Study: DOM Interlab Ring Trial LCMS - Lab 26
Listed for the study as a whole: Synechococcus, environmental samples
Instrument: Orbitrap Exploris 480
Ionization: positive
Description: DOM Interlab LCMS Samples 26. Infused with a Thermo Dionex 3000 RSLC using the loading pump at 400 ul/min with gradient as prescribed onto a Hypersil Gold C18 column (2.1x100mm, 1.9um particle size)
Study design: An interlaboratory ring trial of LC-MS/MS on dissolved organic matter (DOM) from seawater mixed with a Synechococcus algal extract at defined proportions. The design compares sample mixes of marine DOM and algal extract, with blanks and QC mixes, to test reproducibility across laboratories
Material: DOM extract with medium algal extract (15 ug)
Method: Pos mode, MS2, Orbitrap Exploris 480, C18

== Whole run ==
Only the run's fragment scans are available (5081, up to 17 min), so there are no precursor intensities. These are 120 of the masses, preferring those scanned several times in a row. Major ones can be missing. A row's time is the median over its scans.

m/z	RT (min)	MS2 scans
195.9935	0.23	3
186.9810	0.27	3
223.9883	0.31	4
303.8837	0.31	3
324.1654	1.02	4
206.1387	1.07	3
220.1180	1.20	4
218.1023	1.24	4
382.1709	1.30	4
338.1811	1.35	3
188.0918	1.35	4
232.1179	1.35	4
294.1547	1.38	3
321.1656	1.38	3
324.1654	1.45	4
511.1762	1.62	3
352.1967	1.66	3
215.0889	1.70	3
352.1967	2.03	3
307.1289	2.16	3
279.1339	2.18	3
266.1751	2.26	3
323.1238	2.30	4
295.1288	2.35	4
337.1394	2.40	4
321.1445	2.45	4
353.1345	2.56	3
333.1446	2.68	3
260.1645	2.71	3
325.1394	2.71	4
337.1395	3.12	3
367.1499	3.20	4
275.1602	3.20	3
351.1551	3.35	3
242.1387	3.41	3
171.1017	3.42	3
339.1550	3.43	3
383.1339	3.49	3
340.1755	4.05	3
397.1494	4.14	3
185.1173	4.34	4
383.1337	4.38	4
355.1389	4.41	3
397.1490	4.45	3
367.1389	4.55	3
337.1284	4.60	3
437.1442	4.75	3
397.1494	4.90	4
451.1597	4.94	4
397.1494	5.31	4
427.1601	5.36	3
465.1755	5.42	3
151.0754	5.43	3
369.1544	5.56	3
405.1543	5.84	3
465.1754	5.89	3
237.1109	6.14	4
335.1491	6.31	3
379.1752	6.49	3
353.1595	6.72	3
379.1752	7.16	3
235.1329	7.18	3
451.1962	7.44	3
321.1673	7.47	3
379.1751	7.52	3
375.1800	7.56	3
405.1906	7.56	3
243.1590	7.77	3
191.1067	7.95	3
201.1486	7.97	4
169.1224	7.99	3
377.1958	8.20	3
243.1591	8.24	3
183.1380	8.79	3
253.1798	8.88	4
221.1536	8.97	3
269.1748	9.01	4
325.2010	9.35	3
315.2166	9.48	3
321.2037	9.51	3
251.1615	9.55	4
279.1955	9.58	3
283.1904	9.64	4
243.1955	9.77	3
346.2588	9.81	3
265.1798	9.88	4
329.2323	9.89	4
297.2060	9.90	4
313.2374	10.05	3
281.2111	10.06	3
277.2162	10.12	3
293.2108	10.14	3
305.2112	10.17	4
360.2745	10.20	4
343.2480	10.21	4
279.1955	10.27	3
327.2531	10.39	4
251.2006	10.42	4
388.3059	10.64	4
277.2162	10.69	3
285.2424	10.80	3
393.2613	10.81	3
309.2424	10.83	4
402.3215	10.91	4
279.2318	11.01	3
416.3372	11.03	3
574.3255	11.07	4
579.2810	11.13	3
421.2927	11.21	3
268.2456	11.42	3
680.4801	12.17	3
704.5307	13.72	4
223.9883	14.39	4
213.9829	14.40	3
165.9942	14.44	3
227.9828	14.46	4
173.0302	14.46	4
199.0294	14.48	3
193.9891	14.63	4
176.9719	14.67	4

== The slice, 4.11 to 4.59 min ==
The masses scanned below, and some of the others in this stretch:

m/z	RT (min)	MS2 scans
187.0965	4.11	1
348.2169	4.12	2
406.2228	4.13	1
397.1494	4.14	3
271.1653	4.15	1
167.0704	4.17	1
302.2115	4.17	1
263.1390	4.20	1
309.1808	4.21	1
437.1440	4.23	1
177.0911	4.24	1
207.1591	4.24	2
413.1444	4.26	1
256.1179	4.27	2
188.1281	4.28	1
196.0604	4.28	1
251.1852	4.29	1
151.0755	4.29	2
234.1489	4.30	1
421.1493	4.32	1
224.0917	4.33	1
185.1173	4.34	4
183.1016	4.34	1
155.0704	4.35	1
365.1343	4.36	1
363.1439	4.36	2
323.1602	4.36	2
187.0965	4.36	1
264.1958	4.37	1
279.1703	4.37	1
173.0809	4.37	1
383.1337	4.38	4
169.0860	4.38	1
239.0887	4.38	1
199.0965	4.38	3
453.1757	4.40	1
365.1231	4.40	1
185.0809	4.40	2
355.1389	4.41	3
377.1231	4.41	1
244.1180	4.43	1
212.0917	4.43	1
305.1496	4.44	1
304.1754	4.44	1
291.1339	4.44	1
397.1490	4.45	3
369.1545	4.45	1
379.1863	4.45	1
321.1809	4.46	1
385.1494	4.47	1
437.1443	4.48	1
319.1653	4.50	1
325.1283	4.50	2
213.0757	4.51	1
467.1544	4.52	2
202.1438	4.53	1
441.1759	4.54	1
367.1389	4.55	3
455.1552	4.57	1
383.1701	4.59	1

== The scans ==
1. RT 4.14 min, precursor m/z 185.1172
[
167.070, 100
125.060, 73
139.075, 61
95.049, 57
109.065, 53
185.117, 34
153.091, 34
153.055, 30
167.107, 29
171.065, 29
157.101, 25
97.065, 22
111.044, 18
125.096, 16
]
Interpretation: Likely formula C10H16O3 ([M+H]+, ion C10H17O3+). Estimated probability 0.87.
Peaks:
- 185.117 = C10H17O3+ precursor
- 167.107 = C10H15O2+ (loss of H2O)
- 153.091 = C9H13O2+ (loss of CH4O)
- 139.075 = C8H11O2+ (loss of C2H6O)
- 125.096 = C8H13O+ (loss of C2H4O2)
- 125.060 = C7H9O2+ (loss of C3H8O)
- 111.044 = C6H7O2+ (loss of C4H10O)
- 109.065 = C7H9O+ (loss of C3H8O2)
- 97.065 = C6H9O+ (loss of C4H8O2)
- 95.049 = C6H7O+ (loss of C4H10O2)

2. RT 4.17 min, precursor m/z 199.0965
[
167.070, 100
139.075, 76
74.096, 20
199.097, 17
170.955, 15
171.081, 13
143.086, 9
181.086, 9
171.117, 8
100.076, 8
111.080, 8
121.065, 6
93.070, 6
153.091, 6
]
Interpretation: Likely formula C10H14O4 ([M+H]+, ion C10H15O4+). Estimated probability 0.92.
Peaks:
- 199.097 = C10H15O4+ precursor
- 181.086 = C10H13O3+ (loss of H2O)
- 167.070 = C9H11O3+ (loss of CH4O)
- 153.091 = C9H13O2+ (loss of CH2O2)
- 139.075 = C8H11O2+ (loss of C2H4O2)
- 121.065 = C8H9O+ (loss of C2H6O3)
- 111.080 = C7H11O+ (loss of C3H4O3)
- 93.070 = C7H9+

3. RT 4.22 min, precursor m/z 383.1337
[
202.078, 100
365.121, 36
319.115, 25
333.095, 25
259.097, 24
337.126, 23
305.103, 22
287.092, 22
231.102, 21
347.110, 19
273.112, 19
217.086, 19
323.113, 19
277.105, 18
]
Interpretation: Mass differences fit C2H4O2 to 323.113.

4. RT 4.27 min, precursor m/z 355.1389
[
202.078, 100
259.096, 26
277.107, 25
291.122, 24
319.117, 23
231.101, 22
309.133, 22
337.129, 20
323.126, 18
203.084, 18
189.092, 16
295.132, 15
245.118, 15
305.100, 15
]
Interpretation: Likely formula C17H22O8 ([M+H]+, ion C17H23O8+). Estimated probability 0.89.
Peaks:
- 337.129 = C17H21O7+ (loss of H2O)
- 319.117 = C17H19O6+ (loss of 2 H2O)
- 309.133 = C16H21O6+ (loss of CH2O2)
- 277.107 = C15H17O5+ (loss of C2H6O3)
- 259.096 = C15H15O4+
- 245.118 = C15H17O3+
- 231.101 = C14H15O3+
- 189.092 = C12H13O2+

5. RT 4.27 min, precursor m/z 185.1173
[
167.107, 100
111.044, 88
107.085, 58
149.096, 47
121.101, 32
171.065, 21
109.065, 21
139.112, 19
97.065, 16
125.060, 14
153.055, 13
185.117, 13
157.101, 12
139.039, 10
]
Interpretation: Likely formula C10H16O3 ([M+H]+, ion C10H17O3+). Estimated probability 0.92.
Peaks:
- 185.117 = C10H17O3+ precursor
- 167.107 = C10H15O2+ (loss of H2O)
- 149.096 = C10H13O+ (loss of 2 H2O)
- 139.112 = C9H15O+ (loss of CH2O2)
- 125.060 = C7H9O2+ (loss of C3H8O)
- 121.101 = C9H13+ (loss of CH2O2 + H2O)
- 111.044 = C6H7O2+ (loss of C4H10O)
- 109.065 = C7H9O+ (loss of C3H8O2)
- 107.085 = C8H11+ (loss of C2H6O3)
- 97.065 = C6H9O+ (loss of C4H8O2)

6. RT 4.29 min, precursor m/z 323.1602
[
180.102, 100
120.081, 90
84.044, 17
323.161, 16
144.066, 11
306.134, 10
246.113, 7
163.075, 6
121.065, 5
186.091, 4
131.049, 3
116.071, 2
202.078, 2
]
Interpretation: Composition C16H23N2O5+; not identified further. Estimated probability 1.00.
Peaks:
- 323.161 = C16H23N2O5+ precursor
- 306.134 = C16H20NO5+ (loss of NH3)
- 246.113 = C14H16NO3+ (loss of C2H7NO2)
- 186.091 = C12H12NO+
- 180.102 = C10H14NO2+
- 163.075 = C10H11O2+
- 144.066 = C6H10NO3+
- 121.065 = C8H9O+
- 120.081 = C8H10N+
- 84.044 = C4H6NO+

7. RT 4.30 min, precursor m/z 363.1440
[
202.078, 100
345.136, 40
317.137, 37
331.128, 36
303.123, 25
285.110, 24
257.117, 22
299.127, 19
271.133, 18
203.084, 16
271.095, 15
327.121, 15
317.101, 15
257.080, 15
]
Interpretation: Mass differences fit C2H4O2 to 303.123.

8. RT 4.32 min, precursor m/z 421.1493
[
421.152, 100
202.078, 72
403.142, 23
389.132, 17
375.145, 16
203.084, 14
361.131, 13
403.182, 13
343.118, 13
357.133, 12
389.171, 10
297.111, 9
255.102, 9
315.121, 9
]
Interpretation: Mass differences fit CH2O2 + H2O to 357.133.

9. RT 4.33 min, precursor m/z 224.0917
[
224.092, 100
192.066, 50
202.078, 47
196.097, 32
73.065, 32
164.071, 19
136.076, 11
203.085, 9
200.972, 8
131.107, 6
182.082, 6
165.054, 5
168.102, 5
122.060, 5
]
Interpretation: Best ion formula, uncertain: C11H14NO4+. Estimated probability 0.84.
Peaks:
- 224.092 = C11H14NO4+ precursor
- 196.097 = C10H14NO3+ (loss of CO)
- 192.066 = C10H10NO3+ (loss of CH4O)
- 182.082 = C9H12NO3+ (loss of C2H2O)
- 168.102 = C9H14NO2+ (loss of C2O2)
- 165.054 = C9H9O3+ (loss of C2H5NO)
- 164.071 = C9H10NO2+ (loss of C2H4O2)
- 136.076 = C8H10NO+ (loss of C3H4O3)
- 122.060 = C7H8NO+
- 73.065 = C4H9O+

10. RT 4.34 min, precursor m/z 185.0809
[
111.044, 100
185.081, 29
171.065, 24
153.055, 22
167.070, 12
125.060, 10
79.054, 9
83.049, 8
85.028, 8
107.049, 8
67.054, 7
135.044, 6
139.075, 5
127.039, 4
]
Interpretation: Composition C9H13O4+; not identified further. Estimated probability 1.00.
Peaks:
- 185.081 = C9H13O4+ precursor
- 171.065 = C8H11O4+ (loss of CH2)
- 167.070 = C9H11O3+ (loss of H2O)
- 153.055 = C8H9O3+ (loss of CH4O)
- 139.075 = C8H11O2+ (loss of CH2O2)
- 135.044 = C8H7O2+
- 127.039 = C6H7O3+ (loss of C3H6O)
- 125.060 = C7H9O2+ (loss of C2H4O2)
- 111.044 = C6H7O2+ (loss of C3H6O2)
- 107.049 = C7H7O+ (loss of C2H6O3)
- 85.028 = C4H5O2+
- 83.049 = C5H7O+
- 79.054 = C6H7+
- 67.054 = C5H7+

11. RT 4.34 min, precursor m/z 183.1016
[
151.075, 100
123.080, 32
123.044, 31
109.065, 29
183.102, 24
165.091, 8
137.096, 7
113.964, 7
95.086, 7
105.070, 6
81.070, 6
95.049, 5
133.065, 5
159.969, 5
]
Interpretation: Composition C10H15O3+; not identified further. Estimated probability 0.98.
Peaks:
- 183.102 = C10H15O3+ precursor
- 165.091 = C10H13O2+ (loss of H2O)
- 151.075 = C9H11O2+ (loss of CH4O)
- 137.096 = C9H13O+ (loss of CH2O2)
- 133.065 = C9H9O+
- 123.080 = C8H11O+ (loss of C2H4O2)
- 123.044 = C7H7O2+ (loss of C3H8O)
- 109.065 = C7H9O+ (loss of C3H6O2)
- 105.070 = C8H9+ (loss of C2H6O3)
- 95.086 = C7H11+ (loss of C3H4O3)
- 95.049 = C6H7O+ (loss of C4H8O2)
- 81.070 = C6H9+

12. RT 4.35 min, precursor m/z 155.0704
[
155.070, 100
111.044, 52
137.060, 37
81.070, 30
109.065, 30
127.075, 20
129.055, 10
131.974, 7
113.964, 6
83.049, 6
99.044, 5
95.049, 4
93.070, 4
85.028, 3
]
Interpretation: Composition C8H11O3+; not identified further. Estimated probability 1.00.
Peaks:
- 155.070 = C8H11O3+ precursor
- 137.060 = C8H9O2+ (loss of H2O)
- 129.055 = C6H9O3+ (loss of C2H2)
- 127.075 = C7H11O2+ (loss of CO)
- 111.044 = C6H7O2+ (loss of C2H4O)
- 109.065 = C7H9O+ (loss of CH2O2)
- 99.044 = C5H7O2+ (loss of C3H4O)
- 95.049 = C6H7O+ (loss of C2H4O2)
- 93.070 = C7H9+ (loss of CH2O3)
- 85.028 = C4H5O2+ (loss of C4H6O)
- 83.049 = C5H7O+ (loss of C3H4O2)
- 81.070 = C6H9+ (loss of C2H2O3)

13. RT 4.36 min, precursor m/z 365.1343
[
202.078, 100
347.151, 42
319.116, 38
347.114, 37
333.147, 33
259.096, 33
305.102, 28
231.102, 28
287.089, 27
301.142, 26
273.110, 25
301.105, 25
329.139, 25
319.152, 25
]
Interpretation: Best ion formula, uncertain: C17H21N2O7+. This spectrum alone may not be enough to confirm it. Estimated probability 0.60.
Peaks:
- 305.102 = C16H17O6+ (loss of CH4N2O)
- 259.096 = C15H15O4+
- 231.102 = C14H15O3+

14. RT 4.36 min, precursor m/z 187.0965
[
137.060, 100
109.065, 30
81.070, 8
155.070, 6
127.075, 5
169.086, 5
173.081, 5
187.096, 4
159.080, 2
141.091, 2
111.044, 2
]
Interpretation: Likely formula C9H14O4 ([M+H]+, ion C9H15O4+). Estimated probability 0.97.
Peaks:
- 187.096 = C9H15O4+ precursor
- 173.081 = C8H13O4+ (loss of CH2)
- 169.086 = C9H13O3+ (loss of H2O)
- 155.070 = C8H11O3+ (loss of CH4O)
- 137.060 = C8H9O2+
- 127.075 = C7H11O2+ (loss of C2H4O2)
- 109.065 = C7H9O+ (loss of C2H6O3)
- 81.070 = C6H9+

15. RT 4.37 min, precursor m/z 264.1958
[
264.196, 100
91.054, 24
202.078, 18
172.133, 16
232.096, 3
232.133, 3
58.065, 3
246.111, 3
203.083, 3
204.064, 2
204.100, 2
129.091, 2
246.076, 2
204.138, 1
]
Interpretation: Likely formula C16H26NO2 ([M]+, ion C16H26NO2+). Estimated probability 0.73.
Candidates for C16H26NO2 [M]+, with the chance of each:
- COC(=O)CCCCC[N+](C)(C)Cc1ccccc1 (in silico) (0.07)
- C[N+](C)(CCCCCCC(=O)O)Cc1ccccc1 (in silico) (0.04)
- none of these (0.89)
Peaks:
- 264.196 = C16H26NO2+ precursor
- 204.138 = C13H18NO+ (loss of C3H8O)
- 172.133 = C9H18NO2+ (loss of C7H8)
- 129.091 = C7H13O2+
- 91.054 = C7H7+
- 58.065 = C3H8N+

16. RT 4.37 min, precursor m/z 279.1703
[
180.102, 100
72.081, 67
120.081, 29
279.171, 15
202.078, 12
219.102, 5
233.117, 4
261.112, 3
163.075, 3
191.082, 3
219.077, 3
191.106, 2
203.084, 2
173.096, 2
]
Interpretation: [M+H]+ of C15H22N2O3; a weak lead is COC(=O)C(Cc1ccccc1)NC(=O)C(N)C(C)C or something close to it. Estimated probability 0.56. Likely class: Carboxylic acids and derivatives.
Peaks:
- 279.171 = C15H23N2O3+ precursor
- 233.117 = C14H17O3+ (loss of CH6N2)
- 219.102 = C13H15O3+ (loss of C2H8N2)
- 180.102 = C10H14NO2+ (loss of C5H9NO)
- 120.081 = C8H10N+
- 72.081 = C4H10N+

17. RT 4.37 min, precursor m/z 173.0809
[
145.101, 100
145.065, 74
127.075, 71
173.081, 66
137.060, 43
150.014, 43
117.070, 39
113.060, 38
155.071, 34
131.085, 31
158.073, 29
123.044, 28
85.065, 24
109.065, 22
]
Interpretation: Composition C8H13O4+; not identified further.

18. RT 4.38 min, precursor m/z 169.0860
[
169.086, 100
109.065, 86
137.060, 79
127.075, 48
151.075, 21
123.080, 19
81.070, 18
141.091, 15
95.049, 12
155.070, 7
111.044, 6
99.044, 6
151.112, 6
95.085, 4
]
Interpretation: Level 3: related to the [M+H-H2O]+ ion of Vanylglycol, COc1cc(C(O)CO)ccc1O, with +H2 (+2.0157 Da). (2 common, 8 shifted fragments) Ion formula C9H13O3+. Treat the relationship as a lead only.
Peaks:
- 169.086 = C9H13O3+ precursor
- 155.070 = C8H11O3+ (loss of CH2)
- 151.075 = C9H11O2+ (loss of H2O)
- 137.060 = C8H9O2+ (loss of CH4O)
- 127.075 = C7H11O2+ (loss of C2H2O)
- 123.080 = C8H11O+ (loss of CH2O2)
- 111.044 = C6H7O2+ (loss of C3H6O)
- 109.065 = C7H9O+ (loss of C2H4O2)
- 95.049 = C6H7O+ (loss of C3H6O2)
- 81.070 = C6H9+ (loss of C3H4O3)

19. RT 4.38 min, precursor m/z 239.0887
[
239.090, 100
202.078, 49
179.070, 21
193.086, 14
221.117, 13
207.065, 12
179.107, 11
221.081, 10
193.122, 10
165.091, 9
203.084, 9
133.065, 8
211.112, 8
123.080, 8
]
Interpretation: Best ion formula, uncertain: C10H16NaO5+. This spectrum alone may not be enough to confirm it.

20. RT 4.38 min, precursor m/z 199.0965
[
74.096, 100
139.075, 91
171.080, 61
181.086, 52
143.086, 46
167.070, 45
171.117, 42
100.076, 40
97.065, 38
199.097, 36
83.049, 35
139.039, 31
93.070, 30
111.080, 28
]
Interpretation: Likely formula C10H14O4 ([M+H]+, ion C10H15O4+). Estimated probability 0.89.
Peaks:
- 199.097 = C10H15O4+ precursor
- 181.086 = C10H13O3+ (loss of H2O)
- 167.070 = C9H11O3+ (loss of CH4O)
- 139.075 = C8H11O2+ (loss of C2H4O2)
- 139.039 = C7H7O3+ (loss of C3H8O)
- 111.080 = C7H11O+ (loss of C3H4O3)
- 97.065 = C6H9O+
- 93.070 = C7H9+
- 83.049 = C5H7O+

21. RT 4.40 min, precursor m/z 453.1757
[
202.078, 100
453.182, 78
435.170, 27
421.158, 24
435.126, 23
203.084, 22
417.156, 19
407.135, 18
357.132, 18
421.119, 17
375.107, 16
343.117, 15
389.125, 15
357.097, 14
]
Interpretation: Mass differences fit 2 H2O to 417.156.

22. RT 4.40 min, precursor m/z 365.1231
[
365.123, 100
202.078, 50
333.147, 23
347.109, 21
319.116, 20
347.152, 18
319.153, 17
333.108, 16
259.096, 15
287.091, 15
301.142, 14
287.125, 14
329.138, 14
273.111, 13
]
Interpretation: Composition C18H21O8+; not identified further. Estimated probability 0.99.
Peaks:
- 365.123 = C18H21O8+ precursor
- 287.091 = C16H15O5+ (loss of C2H6O3)
- 259.096 = C15H15O4+

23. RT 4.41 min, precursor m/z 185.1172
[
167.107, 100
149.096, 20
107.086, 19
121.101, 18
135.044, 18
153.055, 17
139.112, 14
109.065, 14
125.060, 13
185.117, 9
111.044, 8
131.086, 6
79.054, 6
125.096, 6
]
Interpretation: Likely formula C10H16O3 ([M+H]+, ion C10H17O3+). Estimated probability 0.91.
Peaks:
- 185.117 = C10H17O3+ precursor
- 167.107 = C10H15O2+ (loss of H2O)
- 149.096 = C10H13O+ (loss of 2 H2O)
- 139.112 = C9H15O+ (loss of CH2O2)
- 131.086 = C10H11+ (loss of 3 H2O)
- 125.096 = C8H13O+ (loss of C2H4O2)
- 125.060 = C7H9O2+ (loss of C3H8O)
- 121.101 = C9H13+ (loss of CH2O2 + H2O)
- 111.044 = C6H7O2+ (loss of C4H10O)
- 109.065 = C7H9O+ (loss of C3H8O2)
- 107.086 = C8H11+ (loss of C2H6O3)
- 79.054 = C6H7+

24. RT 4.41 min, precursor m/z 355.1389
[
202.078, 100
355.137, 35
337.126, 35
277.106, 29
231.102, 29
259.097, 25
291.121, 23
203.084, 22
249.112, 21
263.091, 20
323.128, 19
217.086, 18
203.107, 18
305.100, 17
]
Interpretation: Likely formula C17H22O8 ([M+H]+, ion C17H23O8+). Estimated probability 0.93.
Peaks:
- 355.137 = C17H23O8+ precursor
- 277.106 = C15H17O5+ (loss of C2H6O3)
- 263.091 = C14H15O5+ (loss of C3H8O3)
- 259.097 = C15H15O4+
- 249.112 = C14H17O4+
- 231.102 = C14H15O3+
- 217.086 = C13H13O3+
- 203.107 = C13H15O2+

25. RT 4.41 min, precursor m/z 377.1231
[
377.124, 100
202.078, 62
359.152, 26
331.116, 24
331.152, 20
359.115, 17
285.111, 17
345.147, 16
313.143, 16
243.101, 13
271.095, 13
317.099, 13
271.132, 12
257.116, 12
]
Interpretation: Best ion formula, uncertain: C19H21O8+. Estimated probability 0.84.
Peaks:
- 377.124 = C19H21O8+ precursor
- 285.111 = C17H17O4+ (loss of C2H4O4)
- 271.132 = C17H19O3+
- 257.116 = C16H17O3+
- 243.101 = C15H15O3+

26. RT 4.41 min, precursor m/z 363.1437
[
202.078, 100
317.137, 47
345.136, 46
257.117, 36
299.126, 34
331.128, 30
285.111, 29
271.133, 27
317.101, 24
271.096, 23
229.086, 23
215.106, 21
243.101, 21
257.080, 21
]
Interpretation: Mass differences fit CH2O2 to 317.137, C2H6O to 317.101.

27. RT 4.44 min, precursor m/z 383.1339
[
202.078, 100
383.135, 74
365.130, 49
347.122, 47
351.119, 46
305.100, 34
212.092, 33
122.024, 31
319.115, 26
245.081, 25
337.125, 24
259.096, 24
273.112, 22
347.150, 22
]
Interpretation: Composition C18H23O9+; not identified further. This scan alone may not settle the call.

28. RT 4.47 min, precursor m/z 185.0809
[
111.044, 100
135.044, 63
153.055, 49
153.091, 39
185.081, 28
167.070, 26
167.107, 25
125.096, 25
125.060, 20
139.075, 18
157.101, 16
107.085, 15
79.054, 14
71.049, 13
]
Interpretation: Composition C9H13O4+; not identified further. Estimated probability 1.00.
Peaks:
- 185.081 = C9H13O4+ precursor
- 167.070 = C9H11O3+ (loss of H2O)
- 153.055 = C8H9O3+ (loss of CH4O)
- 139.075 = C8H11O2+ (loss of CH2O2)
- 135.044 = C8H7O2+
- 125.060 = C7H9O2+ (loss of C2H4O2)
- 111.044 = C6H7O2+ (loss of C3H6O2)
- 107.085 = C8H11+ (loss of CH2O4)
- 79.054 = C6H7+
- 71.049 = C4H7O+

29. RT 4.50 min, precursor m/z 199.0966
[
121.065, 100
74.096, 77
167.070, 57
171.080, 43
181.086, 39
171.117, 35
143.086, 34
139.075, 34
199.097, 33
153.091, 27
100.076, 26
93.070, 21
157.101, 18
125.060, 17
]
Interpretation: Likely formula C10H14O4 ([M+H]+, ion C10H15O4+). Estimated probability 0.88.
Peaks:
- 199.097 = C10H15O4+ precursor
- 181.086 = C10H13O3+ (loss of H2O)
- 167.070 = C9H11O3+ (loss of CH4O)
- 153.091 = C9H13O2+ (loss of CH2O2)
- 139.075 = C8H11O2+ (loss of C2H4O2)
- 125.060 = C7H9O2+ (loss of C3H6O2)
- 121.065 = C8H9O+ (loss of C2H6O3)
- 93.070 = C7H9+

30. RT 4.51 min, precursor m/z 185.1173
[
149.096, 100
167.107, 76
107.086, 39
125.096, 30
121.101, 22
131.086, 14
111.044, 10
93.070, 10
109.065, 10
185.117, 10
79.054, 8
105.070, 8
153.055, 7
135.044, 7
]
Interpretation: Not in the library, but it fragments like Loliolide (CC1(C)CC(O)CC2(C)OC(=O)C=C12) offset by -12.0000 = -C. 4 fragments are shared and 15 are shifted. Likely C10H16O3, observed as [M+H]+. The scaffold is a hypothesis.
Peaks:
- 185.117 = C10H17O3+ precursor
- 167.107 = C10H15O2+ (loss of H2O)
- 149.096 = C10H13O+ (loss of 2 H2O)
- 131.086 = C10H11+ (loss of 3 H2O)
- 125.096 = C8H13O+ (loss of C2H4O2)
- 121.101 = C9H13+ (loss of CH2O2 + H2O)
- 111.044 = C6H7O2+ (loss of C4H10O)
- 109.065 = C7H9O+ (loss of C3H8O2)
- 107.086 = C8H11+ (loss of C2H6O3)
- 105.070 = C8H9+
- 93.070 = C7H9+ (loss of C3H8O3)
- 79.054 = C6H7+

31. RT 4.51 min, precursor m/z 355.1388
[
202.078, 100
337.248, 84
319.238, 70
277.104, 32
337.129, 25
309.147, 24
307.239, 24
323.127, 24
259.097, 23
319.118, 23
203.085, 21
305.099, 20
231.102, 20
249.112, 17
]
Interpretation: Composition C17H23O8+; not identified further. This ion alone may not settle the call. Estimated probability 0.94.
Peaks:
- 337.129 = C17H21O7+ (loss of H2O)
- 319.118 = C17H19O6+ (loss of 2 H2O)
- 259.097 = C15H15O4+
- 249.112 = C14H17O4+
- 231.102 = C14H15O3+

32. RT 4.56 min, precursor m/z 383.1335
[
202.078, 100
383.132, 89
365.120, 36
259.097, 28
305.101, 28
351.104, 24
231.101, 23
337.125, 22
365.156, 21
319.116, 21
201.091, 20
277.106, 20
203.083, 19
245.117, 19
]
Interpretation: Likely formula C18H22O9 ([M+H]+, ion C18H23O9+). Estimated probability 0.92.
Peaks:
- 383.132 = C18H23O9+ precursor
- 259.097 = C15H15O4+
- 245.117 = C15H17O3+
- 231.101 = C14H15O3+
- 201.091 = C13H13O2+

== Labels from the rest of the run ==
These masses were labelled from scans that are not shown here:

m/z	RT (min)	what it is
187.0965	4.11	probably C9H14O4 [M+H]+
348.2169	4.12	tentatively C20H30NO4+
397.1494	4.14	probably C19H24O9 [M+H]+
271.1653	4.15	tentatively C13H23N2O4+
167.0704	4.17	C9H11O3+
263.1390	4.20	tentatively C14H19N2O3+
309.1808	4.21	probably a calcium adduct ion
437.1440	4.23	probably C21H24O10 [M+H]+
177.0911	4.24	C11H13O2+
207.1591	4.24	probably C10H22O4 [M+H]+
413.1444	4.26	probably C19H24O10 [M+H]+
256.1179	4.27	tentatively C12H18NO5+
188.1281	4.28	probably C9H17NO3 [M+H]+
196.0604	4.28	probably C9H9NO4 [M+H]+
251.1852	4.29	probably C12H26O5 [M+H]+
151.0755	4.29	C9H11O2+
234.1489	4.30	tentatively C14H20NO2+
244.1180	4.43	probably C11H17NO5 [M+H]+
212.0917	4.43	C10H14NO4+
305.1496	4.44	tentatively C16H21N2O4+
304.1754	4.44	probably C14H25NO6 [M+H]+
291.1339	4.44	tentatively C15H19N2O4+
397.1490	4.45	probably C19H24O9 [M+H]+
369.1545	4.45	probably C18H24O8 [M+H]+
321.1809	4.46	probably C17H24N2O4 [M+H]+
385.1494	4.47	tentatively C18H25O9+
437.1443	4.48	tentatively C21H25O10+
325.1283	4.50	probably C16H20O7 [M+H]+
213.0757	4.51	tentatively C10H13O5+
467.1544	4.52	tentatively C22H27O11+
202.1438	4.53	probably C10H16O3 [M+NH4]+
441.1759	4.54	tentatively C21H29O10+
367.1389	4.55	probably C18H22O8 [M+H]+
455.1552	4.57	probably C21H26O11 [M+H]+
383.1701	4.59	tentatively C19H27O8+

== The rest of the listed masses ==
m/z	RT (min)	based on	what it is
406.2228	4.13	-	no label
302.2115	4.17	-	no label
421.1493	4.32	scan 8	no label
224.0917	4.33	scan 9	tentatively C11H14NO4+
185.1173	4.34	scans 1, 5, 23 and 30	probably C10H16O3 [M+H]+
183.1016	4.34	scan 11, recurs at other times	C10H15O3+ (perhaps background, or a peak's tail)
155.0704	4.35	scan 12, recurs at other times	C8H11O3+ (perhaps background, or a peak's tail)
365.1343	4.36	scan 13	tentatively C17H21N2O7+
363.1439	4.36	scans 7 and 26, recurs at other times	no label (perhaps background, or a peak's tail)
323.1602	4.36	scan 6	C16H23N2O5+
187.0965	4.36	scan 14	probably C9H14O4 [M+H]+
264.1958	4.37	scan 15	probably C16H26NO2 [M]+
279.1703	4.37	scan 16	tentatively COC(=O)C(Cc1ccccc1)NC(=O)C(N)C(C)C or an isomer, C15H22N2O3 [M+H]+
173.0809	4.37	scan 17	probably C8H13O4+
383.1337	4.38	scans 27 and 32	probably C18H22O9 [M+H]+
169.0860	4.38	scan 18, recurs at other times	C9H13O3+ (perhaps background, or a peak's tail)
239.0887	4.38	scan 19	tentatively C10H16NaO5+
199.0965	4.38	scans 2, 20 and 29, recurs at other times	probably C10H14O4 [M+H]+ (perhaps background, or a peak's tail)
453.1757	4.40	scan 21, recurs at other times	no label (perhaps background, or a peak's tail)
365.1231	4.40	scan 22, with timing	probably [M+H-H2O]+ of the molecule that gives 383.1337 (C18H22O9)
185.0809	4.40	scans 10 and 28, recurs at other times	C9H13O4+ (perhaps background, or a peak's tail)
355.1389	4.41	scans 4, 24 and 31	probably C17H22O8 [M+H]+
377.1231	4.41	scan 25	tentatively C19H21O8+
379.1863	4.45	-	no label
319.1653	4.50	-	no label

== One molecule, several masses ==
- At 4.38 min, 2 masses probably come from one molecule, C18H22O9: 383.1337 [M+H]+ and 365.1231 [M+H-H2O]+.